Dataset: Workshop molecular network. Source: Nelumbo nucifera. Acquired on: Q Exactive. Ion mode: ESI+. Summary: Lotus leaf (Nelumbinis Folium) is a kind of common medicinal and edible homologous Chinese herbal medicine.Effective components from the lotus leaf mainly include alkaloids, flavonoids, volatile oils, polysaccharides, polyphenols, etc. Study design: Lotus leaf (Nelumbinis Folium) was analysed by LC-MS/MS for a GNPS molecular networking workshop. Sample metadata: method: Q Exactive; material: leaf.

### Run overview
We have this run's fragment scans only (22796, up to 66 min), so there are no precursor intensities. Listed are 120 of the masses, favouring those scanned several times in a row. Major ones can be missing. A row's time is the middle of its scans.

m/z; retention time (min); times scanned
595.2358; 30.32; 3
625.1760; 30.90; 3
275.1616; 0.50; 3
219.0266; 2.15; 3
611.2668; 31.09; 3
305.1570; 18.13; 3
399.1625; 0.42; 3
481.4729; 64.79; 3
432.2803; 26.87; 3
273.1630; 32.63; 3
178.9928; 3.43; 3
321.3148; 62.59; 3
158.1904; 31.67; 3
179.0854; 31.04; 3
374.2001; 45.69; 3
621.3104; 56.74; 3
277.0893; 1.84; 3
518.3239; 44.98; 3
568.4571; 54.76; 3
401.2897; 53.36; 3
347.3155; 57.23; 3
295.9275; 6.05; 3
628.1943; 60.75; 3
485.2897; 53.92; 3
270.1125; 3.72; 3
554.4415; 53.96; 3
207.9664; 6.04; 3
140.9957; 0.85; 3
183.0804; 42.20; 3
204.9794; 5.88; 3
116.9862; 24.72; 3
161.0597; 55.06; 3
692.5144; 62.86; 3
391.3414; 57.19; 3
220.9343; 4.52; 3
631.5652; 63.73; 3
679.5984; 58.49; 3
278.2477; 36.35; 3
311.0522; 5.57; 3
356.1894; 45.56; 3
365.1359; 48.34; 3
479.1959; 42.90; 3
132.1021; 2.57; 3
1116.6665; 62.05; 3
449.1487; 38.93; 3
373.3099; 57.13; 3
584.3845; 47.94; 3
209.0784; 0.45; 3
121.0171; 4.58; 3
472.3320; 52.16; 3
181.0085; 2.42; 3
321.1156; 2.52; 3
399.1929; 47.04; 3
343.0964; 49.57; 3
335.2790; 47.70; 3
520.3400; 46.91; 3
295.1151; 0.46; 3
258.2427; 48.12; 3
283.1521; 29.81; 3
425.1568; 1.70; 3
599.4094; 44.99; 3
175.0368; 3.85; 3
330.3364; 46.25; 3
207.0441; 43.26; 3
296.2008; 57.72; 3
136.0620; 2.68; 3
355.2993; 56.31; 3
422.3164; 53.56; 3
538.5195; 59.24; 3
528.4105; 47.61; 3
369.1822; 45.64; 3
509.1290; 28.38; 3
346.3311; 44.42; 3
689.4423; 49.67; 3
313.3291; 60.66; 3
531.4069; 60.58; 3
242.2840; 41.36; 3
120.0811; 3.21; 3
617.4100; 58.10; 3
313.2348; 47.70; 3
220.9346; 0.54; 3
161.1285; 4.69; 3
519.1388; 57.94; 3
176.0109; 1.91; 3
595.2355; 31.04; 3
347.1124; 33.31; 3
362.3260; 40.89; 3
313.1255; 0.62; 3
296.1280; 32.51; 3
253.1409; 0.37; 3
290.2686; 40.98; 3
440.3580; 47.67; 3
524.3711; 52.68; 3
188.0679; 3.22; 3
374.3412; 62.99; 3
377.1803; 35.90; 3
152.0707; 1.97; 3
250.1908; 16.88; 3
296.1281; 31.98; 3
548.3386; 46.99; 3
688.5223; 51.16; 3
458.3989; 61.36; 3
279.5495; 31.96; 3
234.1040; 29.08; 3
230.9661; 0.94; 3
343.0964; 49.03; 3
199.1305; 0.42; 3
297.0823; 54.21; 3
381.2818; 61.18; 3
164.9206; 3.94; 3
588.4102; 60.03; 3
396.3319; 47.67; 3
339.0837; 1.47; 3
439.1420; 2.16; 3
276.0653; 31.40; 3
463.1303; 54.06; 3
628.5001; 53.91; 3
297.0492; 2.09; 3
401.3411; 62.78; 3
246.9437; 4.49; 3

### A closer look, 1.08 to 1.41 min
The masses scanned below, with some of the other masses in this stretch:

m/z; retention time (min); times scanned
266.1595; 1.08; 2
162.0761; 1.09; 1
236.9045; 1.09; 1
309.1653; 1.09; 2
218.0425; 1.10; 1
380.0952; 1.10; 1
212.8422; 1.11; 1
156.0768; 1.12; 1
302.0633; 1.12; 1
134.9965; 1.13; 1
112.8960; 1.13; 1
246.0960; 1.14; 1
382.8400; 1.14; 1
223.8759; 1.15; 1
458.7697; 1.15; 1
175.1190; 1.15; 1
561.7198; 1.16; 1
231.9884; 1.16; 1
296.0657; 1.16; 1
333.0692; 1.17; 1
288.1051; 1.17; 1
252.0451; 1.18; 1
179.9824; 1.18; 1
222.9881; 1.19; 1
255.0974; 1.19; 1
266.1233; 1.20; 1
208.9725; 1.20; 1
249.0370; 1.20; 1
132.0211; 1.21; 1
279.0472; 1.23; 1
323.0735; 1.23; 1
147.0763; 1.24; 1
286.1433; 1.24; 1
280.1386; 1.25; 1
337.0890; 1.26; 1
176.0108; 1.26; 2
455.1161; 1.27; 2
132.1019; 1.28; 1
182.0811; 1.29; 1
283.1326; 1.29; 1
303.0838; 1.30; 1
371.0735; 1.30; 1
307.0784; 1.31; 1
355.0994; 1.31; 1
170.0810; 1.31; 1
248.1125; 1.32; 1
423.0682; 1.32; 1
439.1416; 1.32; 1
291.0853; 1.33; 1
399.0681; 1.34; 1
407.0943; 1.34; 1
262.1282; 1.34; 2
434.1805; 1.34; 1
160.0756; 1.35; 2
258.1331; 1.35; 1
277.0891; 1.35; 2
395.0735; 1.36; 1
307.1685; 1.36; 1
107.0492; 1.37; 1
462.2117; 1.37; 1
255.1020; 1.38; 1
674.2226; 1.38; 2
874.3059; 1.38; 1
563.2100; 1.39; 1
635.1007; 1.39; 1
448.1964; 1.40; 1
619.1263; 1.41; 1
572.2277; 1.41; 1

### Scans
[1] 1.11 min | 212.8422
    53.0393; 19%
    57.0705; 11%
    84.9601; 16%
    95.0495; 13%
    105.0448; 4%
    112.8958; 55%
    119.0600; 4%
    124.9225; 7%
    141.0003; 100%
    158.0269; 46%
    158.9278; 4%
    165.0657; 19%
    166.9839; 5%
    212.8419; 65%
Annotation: No confident match or formula.

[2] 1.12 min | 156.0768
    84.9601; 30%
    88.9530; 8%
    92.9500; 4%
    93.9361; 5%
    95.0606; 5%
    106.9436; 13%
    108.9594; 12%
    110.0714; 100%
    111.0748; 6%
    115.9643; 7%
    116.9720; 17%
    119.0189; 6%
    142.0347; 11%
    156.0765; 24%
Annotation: Ion C6H10N3O2+, likely [M+H]+ of C6H9N3O2; structure open. (p = 0.91).
Possible structures for C6H9N3O2 [M+H]+ (probability): histidine, NC(Cc1c[nH]cn1)C(=O)O: 0.34; Cc1ncc(N)n1CC(=O)O (in silico): 0.03; not listed: 0.63
Peak assignments: 95.0606: C5H7N2+ (loss of CH3NO2); 110.0714: C5H8N3+ (loss of CH2O2); 156.0765: precursor

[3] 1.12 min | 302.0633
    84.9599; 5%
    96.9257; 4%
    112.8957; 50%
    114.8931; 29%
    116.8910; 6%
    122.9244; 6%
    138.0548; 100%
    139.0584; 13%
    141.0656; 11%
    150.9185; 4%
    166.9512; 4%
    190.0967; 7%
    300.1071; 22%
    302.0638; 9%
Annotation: Fragments with one fitting formula: 141.0656 C6H9N2O2+, 138.0548 C7H8NO2+.

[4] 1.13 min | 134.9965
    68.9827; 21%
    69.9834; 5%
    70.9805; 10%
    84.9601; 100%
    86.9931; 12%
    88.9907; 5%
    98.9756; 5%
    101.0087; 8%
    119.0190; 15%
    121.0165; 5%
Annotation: Reads as calcium adduct ion (CaC2H7O4+). (p = 0.68)

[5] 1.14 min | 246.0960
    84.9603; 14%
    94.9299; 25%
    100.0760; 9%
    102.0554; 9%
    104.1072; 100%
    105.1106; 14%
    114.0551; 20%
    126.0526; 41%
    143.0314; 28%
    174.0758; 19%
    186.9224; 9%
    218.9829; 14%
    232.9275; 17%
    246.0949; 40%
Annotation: Losses from the precursor: C5H8O4 to 114.0551. Fragments with one fitting formula: 114.0551 C5H8NO2+, 104.1072 C5H14NO+, 102.0554 C4H8NO2+, 100.0760 C5H10NO+.

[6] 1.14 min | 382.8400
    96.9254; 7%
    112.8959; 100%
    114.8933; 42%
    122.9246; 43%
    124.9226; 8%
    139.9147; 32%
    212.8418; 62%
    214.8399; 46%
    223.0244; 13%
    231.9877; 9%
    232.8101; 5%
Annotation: Reads as inorganic or metal-containing ion. (p = 0.65)

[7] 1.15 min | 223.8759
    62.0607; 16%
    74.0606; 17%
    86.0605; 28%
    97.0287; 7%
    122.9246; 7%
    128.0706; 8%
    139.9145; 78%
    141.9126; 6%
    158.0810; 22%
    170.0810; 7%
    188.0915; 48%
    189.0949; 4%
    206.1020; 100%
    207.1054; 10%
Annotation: No annotation.

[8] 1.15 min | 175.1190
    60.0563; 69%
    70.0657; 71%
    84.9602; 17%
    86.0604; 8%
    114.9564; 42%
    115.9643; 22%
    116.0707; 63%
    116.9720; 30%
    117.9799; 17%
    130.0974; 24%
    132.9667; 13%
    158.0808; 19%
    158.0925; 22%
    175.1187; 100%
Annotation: Tentatively Arginine, NC(N)=NCCCC(N)C(=O)O (C6H14N4O2, [M+H]+). (p = 0.59). Likely class: Carboxylic acids and derivatives.
Possible structures for C6H14N4O2 [M+H]+ (probability): Arginine, NC(N)=NCCCC(N)C(=O)O: 0.59; not listed: 0.41
Peak assignments: 70.0657: C4H8N+; 86.0604: C4H8NO+ (loss of C2H7N3O); 116.0707: C5H10NO2+ (loss of CH5N3); 130.0974: C5H12N3O+ (loss of CH3NO); 158.0925: C6H12N3O2+ (loss of NH3); 175.1187: precursor

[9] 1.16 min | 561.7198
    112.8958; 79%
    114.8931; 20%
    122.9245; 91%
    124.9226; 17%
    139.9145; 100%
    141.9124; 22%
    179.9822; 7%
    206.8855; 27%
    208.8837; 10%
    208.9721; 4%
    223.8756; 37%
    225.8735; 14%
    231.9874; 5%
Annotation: Reads as inorganic or metal-containing ion. (p = 0.65)

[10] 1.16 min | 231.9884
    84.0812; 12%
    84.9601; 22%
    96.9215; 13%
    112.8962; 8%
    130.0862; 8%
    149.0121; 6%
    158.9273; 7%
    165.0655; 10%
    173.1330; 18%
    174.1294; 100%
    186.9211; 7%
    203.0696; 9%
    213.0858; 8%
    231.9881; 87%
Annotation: No annotation.

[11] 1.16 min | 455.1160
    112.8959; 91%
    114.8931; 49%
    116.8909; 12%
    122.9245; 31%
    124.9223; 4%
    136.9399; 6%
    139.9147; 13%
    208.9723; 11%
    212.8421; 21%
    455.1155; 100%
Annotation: Tentative composition C18H24NaO12+. This scan alone may not settle the call. Much of the strong signal is not assigned to this ion.

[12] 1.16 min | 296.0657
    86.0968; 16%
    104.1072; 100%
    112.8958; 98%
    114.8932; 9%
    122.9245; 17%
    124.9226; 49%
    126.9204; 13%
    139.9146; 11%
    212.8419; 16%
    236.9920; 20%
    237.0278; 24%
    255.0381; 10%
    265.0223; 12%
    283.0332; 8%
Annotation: Losses from the precursor: C3H9N to 236.9920. Fragments with one fitting formula: 104.1072 C5H14NO+, 86.0968 C5H12N+.

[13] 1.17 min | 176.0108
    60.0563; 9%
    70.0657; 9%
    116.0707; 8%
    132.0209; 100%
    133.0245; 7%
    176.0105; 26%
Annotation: Losses from the precursor: CO2 to 132.0209.

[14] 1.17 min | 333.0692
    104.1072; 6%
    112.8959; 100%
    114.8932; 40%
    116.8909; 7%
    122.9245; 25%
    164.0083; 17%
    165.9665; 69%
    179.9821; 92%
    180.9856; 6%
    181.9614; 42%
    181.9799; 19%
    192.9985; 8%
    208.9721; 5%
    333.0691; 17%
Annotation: Reads as inorganic or metal-containing ion. (p = 0.65)

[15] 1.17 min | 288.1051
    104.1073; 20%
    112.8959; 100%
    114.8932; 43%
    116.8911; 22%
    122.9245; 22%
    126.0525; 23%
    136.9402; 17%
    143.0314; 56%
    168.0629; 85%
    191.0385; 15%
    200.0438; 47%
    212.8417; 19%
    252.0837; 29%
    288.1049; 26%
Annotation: Tentative composition C10H19NNaO7+. (p = 0.60).
Peak assignments: 104.1073: C5H14NO+; 126.0525: C4H9NNaO2+; 143.0314: C4H8NaO4+; 168.0629: C6H11NNaO3+; 288.1049: precursor

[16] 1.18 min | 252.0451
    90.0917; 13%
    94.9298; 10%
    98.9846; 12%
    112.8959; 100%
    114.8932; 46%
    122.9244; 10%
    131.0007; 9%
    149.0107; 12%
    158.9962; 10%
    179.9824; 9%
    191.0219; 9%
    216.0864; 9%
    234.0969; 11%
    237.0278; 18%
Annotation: Unassigned.

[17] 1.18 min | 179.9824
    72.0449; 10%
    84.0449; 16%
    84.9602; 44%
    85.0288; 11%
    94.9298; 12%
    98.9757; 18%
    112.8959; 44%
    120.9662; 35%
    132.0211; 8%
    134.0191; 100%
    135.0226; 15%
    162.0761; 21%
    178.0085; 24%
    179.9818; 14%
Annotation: No annotation.

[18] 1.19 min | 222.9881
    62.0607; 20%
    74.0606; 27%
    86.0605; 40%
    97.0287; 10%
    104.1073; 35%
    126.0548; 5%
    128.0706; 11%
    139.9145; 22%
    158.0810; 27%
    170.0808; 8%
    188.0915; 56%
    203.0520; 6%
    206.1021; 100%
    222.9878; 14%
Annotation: No confident match or formula.

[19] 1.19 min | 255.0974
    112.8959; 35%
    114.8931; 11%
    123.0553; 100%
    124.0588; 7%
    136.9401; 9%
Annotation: [M]+ of C11H15N2O5, probably Nicotinamide riboside, NC(=O)c1ccc[n+](C2OC(CO)C(O)C2O)c1. (p = 0.79).
Possible structures for C11H15N2O5 [M]+ (probability): Nicotinamide riboside, NC(=O)c1ccc[n+](C2OC(CO)C(O)C2O)c1: 0.79; not listed: 0.21
Peak assignments: 123.0553: C6H7N2O+

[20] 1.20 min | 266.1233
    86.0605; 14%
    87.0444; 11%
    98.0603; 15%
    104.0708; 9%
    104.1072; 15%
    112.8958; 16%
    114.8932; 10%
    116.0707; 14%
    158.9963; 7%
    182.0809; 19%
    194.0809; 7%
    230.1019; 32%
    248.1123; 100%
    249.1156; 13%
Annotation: Ion C10H20NO7+, likely [M+H]+ of C10H19NO7; structure open. (p = 0.96). Likely class: Carboxylic acids and derivatives.
Possible structures for C10H19NO7 [M+H]+ (probability): 1-[(3-carboxypropyl)amino]-1-deoxy-fructofuranose, O=C(O)CCCNCC1(O)OC(CO)C(O)C1O: 0.30; O=C(O)CCCNCC1(O)OCC(O)C(O)C1O: 0.09; O=C(O)CCCNC1C(O)OC(CO)C(O)C1O: 0.06; O=C(O)CCCNCC(=O)C(O)C(O)C(O)CO: 0.04; O=C(O)CCCNCC1OC(O)(CO)C(O)C1O: 0.03; not listed: 0.48
Peak assignments: 86.0605: C4H8NO+; 87.0444: C4H7O2+; 98.0603: C5H8NO+; 104.0708: C4H10NO2+; 104.1072: C5H14NO+; 116.0707: C5H10NO2+; 182.0809: C9H12NO3+; 194.0809: C10H12NO3+; 230.1019: C10H16NO5+ (loss of 2 H2O); 248.1123: C10H18NO6+ (loss of H2O)

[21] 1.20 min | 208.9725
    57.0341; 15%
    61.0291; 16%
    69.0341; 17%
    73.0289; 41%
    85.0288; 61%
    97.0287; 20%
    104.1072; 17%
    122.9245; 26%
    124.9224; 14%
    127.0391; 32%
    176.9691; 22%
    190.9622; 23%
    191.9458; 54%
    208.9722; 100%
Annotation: Losses from the precursor: NH3 to 191.9458, H2O to 190.9622.

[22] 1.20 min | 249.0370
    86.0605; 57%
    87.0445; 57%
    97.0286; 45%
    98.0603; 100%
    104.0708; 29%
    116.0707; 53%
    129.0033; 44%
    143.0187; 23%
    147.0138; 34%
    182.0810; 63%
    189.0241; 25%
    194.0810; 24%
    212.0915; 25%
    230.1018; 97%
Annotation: Fragments with one fitting formula: 116.0707 C5H10NO2+, 104.0708 C4H10NO2+, 98.0603 C5H8NO+, 97.0286 C5H5O2+, 87.0445 C4H7O2+, 86.0605 C4H8NO+.

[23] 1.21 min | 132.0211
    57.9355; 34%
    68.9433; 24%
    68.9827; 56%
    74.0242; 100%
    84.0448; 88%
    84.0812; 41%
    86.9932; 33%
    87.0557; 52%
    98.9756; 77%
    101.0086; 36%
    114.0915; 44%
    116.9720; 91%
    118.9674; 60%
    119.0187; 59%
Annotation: Fragments with one fitting formula: 84.0448 C4H6NO+.

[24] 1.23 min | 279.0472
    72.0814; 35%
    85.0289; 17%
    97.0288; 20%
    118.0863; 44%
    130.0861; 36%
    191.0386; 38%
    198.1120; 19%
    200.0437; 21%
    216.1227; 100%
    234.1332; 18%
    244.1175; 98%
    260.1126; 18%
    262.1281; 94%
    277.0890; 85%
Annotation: Fragments with one fitting formula: 130.0861 C6H12NO2+, 118.0863 C5H12NO2+, 97.0288 C5H5O2+, 85.0289 C4H5O2+, 72.0814 C4H10N+.

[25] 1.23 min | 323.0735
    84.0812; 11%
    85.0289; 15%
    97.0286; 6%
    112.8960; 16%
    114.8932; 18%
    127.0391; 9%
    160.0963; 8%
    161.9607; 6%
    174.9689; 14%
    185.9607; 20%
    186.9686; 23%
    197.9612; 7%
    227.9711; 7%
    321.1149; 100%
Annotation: Fragments with one fitting formula: 127.0391 C6H7O3+, 97.0286 C5H5O2+, 85.0289 C4H5O2+, 84.0812 C5H10N+.

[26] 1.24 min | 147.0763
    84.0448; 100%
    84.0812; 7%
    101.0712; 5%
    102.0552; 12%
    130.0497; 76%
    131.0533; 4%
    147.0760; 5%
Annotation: Neutral formula C5H10N2O3 ([M+H]+); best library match Glutamine, SMILES N=C(O)CCC(N)C(=O)O. (Organic acids and derivatives / Carboxylic acids and derivatives).
Peak assignments: 84.0448: C4H6NO+ (loss of CH5NO2); 101.0712: C4H9N2O+ (loss of CH2O2); 102.0552: C4H8NO2+ (loss of CH3NO); 130.0497: C5H8NO3+ (loss of NH3); 147.0760: precursor

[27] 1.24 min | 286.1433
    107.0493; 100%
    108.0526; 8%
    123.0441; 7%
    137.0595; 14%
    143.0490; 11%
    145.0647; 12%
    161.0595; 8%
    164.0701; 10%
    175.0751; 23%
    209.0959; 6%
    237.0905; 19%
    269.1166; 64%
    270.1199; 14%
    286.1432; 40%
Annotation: Level 2: Coclaurine | C17H19NO3 | [M+H]+ | c1c(O)c(OC)cc2c1C(Cc1ccc(O)cc1)NCC2. Compound class: Organoheterocyclic compounds > Isoquinolines and derivatives.
Peak assignments: 107.0493: C7H7O+ hydroxybenzyl; 137.0595: C8H9O2+; 143.0490: C10H7O+; 145.0647: C10H9O+; 175.0751: C11H11O2+; 209.0959: C15H13O+ (loss of C2H7NO2); 237.0905: C16H13O2+; 269.1166: C17H17O3+ (loss of NH3); 286.1432: precursor

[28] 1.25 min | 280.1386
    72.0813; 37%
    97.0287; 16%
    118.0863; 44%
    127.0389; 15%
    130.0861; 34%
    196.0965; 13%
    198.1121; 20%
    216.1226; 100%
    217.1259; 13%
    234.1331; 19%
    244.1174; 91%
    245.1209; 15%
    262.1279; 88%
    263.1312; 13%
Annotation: Ion C11H22NO7+, likely [M+H]+ of C11H21NO7; structure open. (p = 0.98). Likely class: Carboxylic acids and derivatives.
Possible structures for C11H21NO7 [M+H]+ (probability): N-(1-Deoxy-1-fructosyl)valine, CC(C)C(NCC1(O)OC(CO)C(O)C1O)C(=O)O: 0.16; CC(C)C(NCC(=O)C(O)C(O)C(O)CO)C(=O)O: 0.08; N-(1-deoxy-fructopyranos-1-yl)-valine betaine, CC(C)C(NCC1(O)OCC(O)C(O)C1O)C(=O)O: 0.07; not listed: 0.69
Peak assignments: 72.0813: C4H10N+; 97.0287: C5H5O2+; 118.0863: C5H12NO2+; 127.0389: C6H7O3+; 130.0861: C6H12NO2+; 196.0965: C10H14NO3+; 198.1121: C10H16NO3+; 216.1226: C10H18NO4+ (loss of CH2O2 + H2O); 234.1331: C10H20NO5+ (loss of CH2O2); 244.1174: C11H18NO5+ (loss of 2 H2O); 262.1279: C11H20NO6+ (loss of H2O)

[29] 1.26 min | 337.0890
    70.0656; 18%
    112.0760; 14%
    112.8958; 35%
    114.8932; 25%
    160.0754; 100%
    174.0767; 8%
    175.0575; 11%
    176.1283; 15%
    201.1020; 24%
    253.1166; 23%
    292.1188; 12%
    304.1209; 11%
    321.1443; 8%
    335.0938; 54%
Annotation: Fragments with one fitting formula: 174.0767 C7H12NO4+, 160.0754 C10H10NO+, 112.0760 C6H10NO+, 70.0656 C4H8N+.

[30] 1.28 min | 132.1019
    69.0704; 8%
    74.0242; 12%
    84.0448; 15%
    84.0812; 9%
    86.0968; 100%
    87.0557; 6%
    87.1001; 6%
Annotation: Tentatively Leucine, CC(C)CC(N)C(=O)O or a related isomer (C6H13NO2, [M+H]+). (p = 0.62). Likely class: Carboxylic acids and derivatives.
Peak assignments: 69.0704: C5H9+ (loss of CH5NO2); 74.0242: C2H4NO2+ (loss of C4H10); 84.0448: C4H6NO+; 84.0812: C5H10N+ (loss of CH4O2); 86.0968: C5H12N+ (loss of CH2O2)

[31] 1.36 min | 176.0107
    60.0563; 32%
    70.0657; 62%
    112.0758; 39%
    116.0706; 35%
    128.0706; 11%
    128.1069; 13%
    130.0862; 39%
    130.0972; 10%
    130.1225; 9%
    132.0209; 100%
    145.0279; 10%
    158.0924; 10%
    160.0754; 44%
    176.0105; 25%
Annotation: Losses from the precursor: CO2 to 132.0209.

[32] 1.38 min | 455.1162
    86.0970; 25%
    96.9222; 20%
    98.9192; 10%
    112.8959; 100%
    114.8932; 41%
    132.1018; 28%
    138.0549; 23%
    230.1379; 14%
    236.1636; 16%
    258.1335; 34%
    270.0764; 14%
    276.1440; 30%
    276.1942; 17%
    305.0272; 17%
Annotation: Fragments with one fitting formula: 138.0549 C7H8NO2+, 132.1018 C6H14NO2+, 86.0970 C5H12N+.

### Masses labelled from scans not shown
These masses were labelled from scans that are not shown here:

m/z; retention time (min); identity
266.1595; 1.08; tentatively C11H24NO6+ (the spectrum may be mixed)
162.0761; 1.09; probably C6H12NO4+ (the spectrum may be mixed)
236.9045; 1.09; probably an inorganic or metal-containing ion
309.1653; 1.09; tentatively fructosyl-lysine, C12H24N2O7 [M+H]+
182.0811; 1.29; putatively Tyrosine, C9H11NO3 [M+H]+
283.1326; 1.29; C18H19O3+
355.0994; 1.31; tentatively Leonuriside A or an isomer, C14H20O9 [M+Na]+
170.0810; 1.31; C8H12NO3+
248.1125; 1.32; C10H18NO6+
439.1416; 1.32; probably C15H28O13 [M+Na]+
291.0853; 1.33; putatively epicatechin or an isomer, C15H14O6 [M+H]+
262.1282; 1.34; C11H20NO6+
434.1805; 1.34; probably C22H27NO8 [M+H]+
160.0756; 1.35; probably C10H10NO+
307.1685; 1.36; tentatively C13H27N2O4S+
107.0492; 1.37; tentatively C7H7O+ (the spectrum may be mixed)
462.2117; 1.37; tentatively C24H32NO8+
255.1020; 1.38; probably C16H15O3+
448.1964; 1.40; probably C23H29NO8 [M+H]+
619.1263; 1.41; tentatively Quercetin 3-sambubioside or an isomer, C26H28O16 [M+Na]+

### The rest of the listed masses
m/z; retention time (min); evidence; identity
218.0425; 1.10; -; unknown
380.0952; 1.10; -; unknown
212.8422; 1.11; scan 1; unknown
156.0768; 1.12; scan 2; probably C6H9N3O2 [M+H]+
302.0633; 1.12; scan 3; unknown
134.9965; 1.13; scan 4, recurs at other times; probably a calcium adduct ion (perhaps background, or a peak's tail)
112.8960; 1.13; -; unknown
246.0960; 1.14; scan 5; unknown
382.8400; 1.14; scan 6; probably an inorganic or metal-containing ion
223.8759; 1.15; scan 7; unknown
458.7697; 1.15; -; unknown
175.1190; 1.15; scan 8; tentatively Arginine, C6H14N4O2 [M+H]+
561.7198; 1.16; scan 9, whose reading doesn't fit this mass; unknown
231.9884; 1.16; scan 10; unknown
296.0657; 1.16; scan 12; unknown
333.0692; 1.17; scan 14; probably an inorganic or metal-containing ion
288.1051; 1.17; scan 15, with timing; probably [M+Na]+ of the molecule that gives 266.1233 (C10H19NO7)
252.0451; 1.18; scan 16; unknown
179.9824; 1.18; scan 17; unknown
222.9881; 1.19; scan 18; unknown
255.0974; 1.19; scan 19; likely Nicotinamide riboside, C11H15N2O5 [M]+
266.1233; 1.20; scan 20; probably C10H19NO7 [M+H]+
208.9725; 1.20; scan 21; unknown
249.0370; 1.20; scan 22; unknown
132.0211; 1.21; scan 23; unknown
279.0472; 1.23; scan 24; unknown
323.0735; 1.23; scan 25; unknown
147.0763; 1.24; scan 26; putatively Glutamine, C5H10N2O3 [M+H]+
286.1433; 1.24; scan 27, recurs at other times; putatively Coclaurine, C17H19NO3 [M+H]+ (perhaps background, or a peak's tail)
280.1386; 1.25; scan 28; probably C11H21NO7 [M+H]+
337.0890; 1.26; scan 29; unknown
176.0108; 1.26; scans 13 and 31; unknown
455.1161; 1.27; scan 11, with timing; tentatively C18H24NaO12+ (the spectrum may be mixed), though it may just be [M+K]+ of the molecule that gives 439.1416 (C15H28O13)
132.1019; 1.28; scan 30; tentatively Leucine or an isomer, C6H13NO2 [M+H]+
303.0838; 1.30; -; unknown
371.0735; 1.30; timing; probably [M+K]+ of the molecule that gives 355.0994 (tentatively Leonuriside A or an isomer)
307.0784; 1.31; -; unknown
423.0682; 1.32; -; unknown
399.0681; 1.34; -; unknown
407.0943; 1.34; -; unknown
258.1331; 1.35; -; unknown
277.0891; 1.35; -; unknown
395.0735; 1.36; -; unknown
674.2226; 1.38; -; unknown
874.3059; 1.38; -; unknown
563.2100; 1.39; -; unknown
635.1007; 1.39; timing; probably [M+K]+ of the molecule that gives 619.1263 (tentatively Quercetin 3-sambubioside or an isomer)
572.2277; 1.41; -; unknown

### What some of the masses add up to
- At 1.20 min, 2 masses probably come from one molecule, C10H19NO7: 266.1233 [M+H]+ and 288.1051 [M+Na]+.
- At 1.31 min, 2 masses probably come from one molecule, tentatively Leonuriside A or an isomer (C14H20O9): 355.0994 [M+Na]+ and 371.0735 [M+K]+.
- At 1.41 min, 2 masses probably come from one molecule, tentatively Quercetin 3-sambubioside or an isomer (C26H28O16): 619.1263 [M+Na]+ and 635.1007 [M+K]+.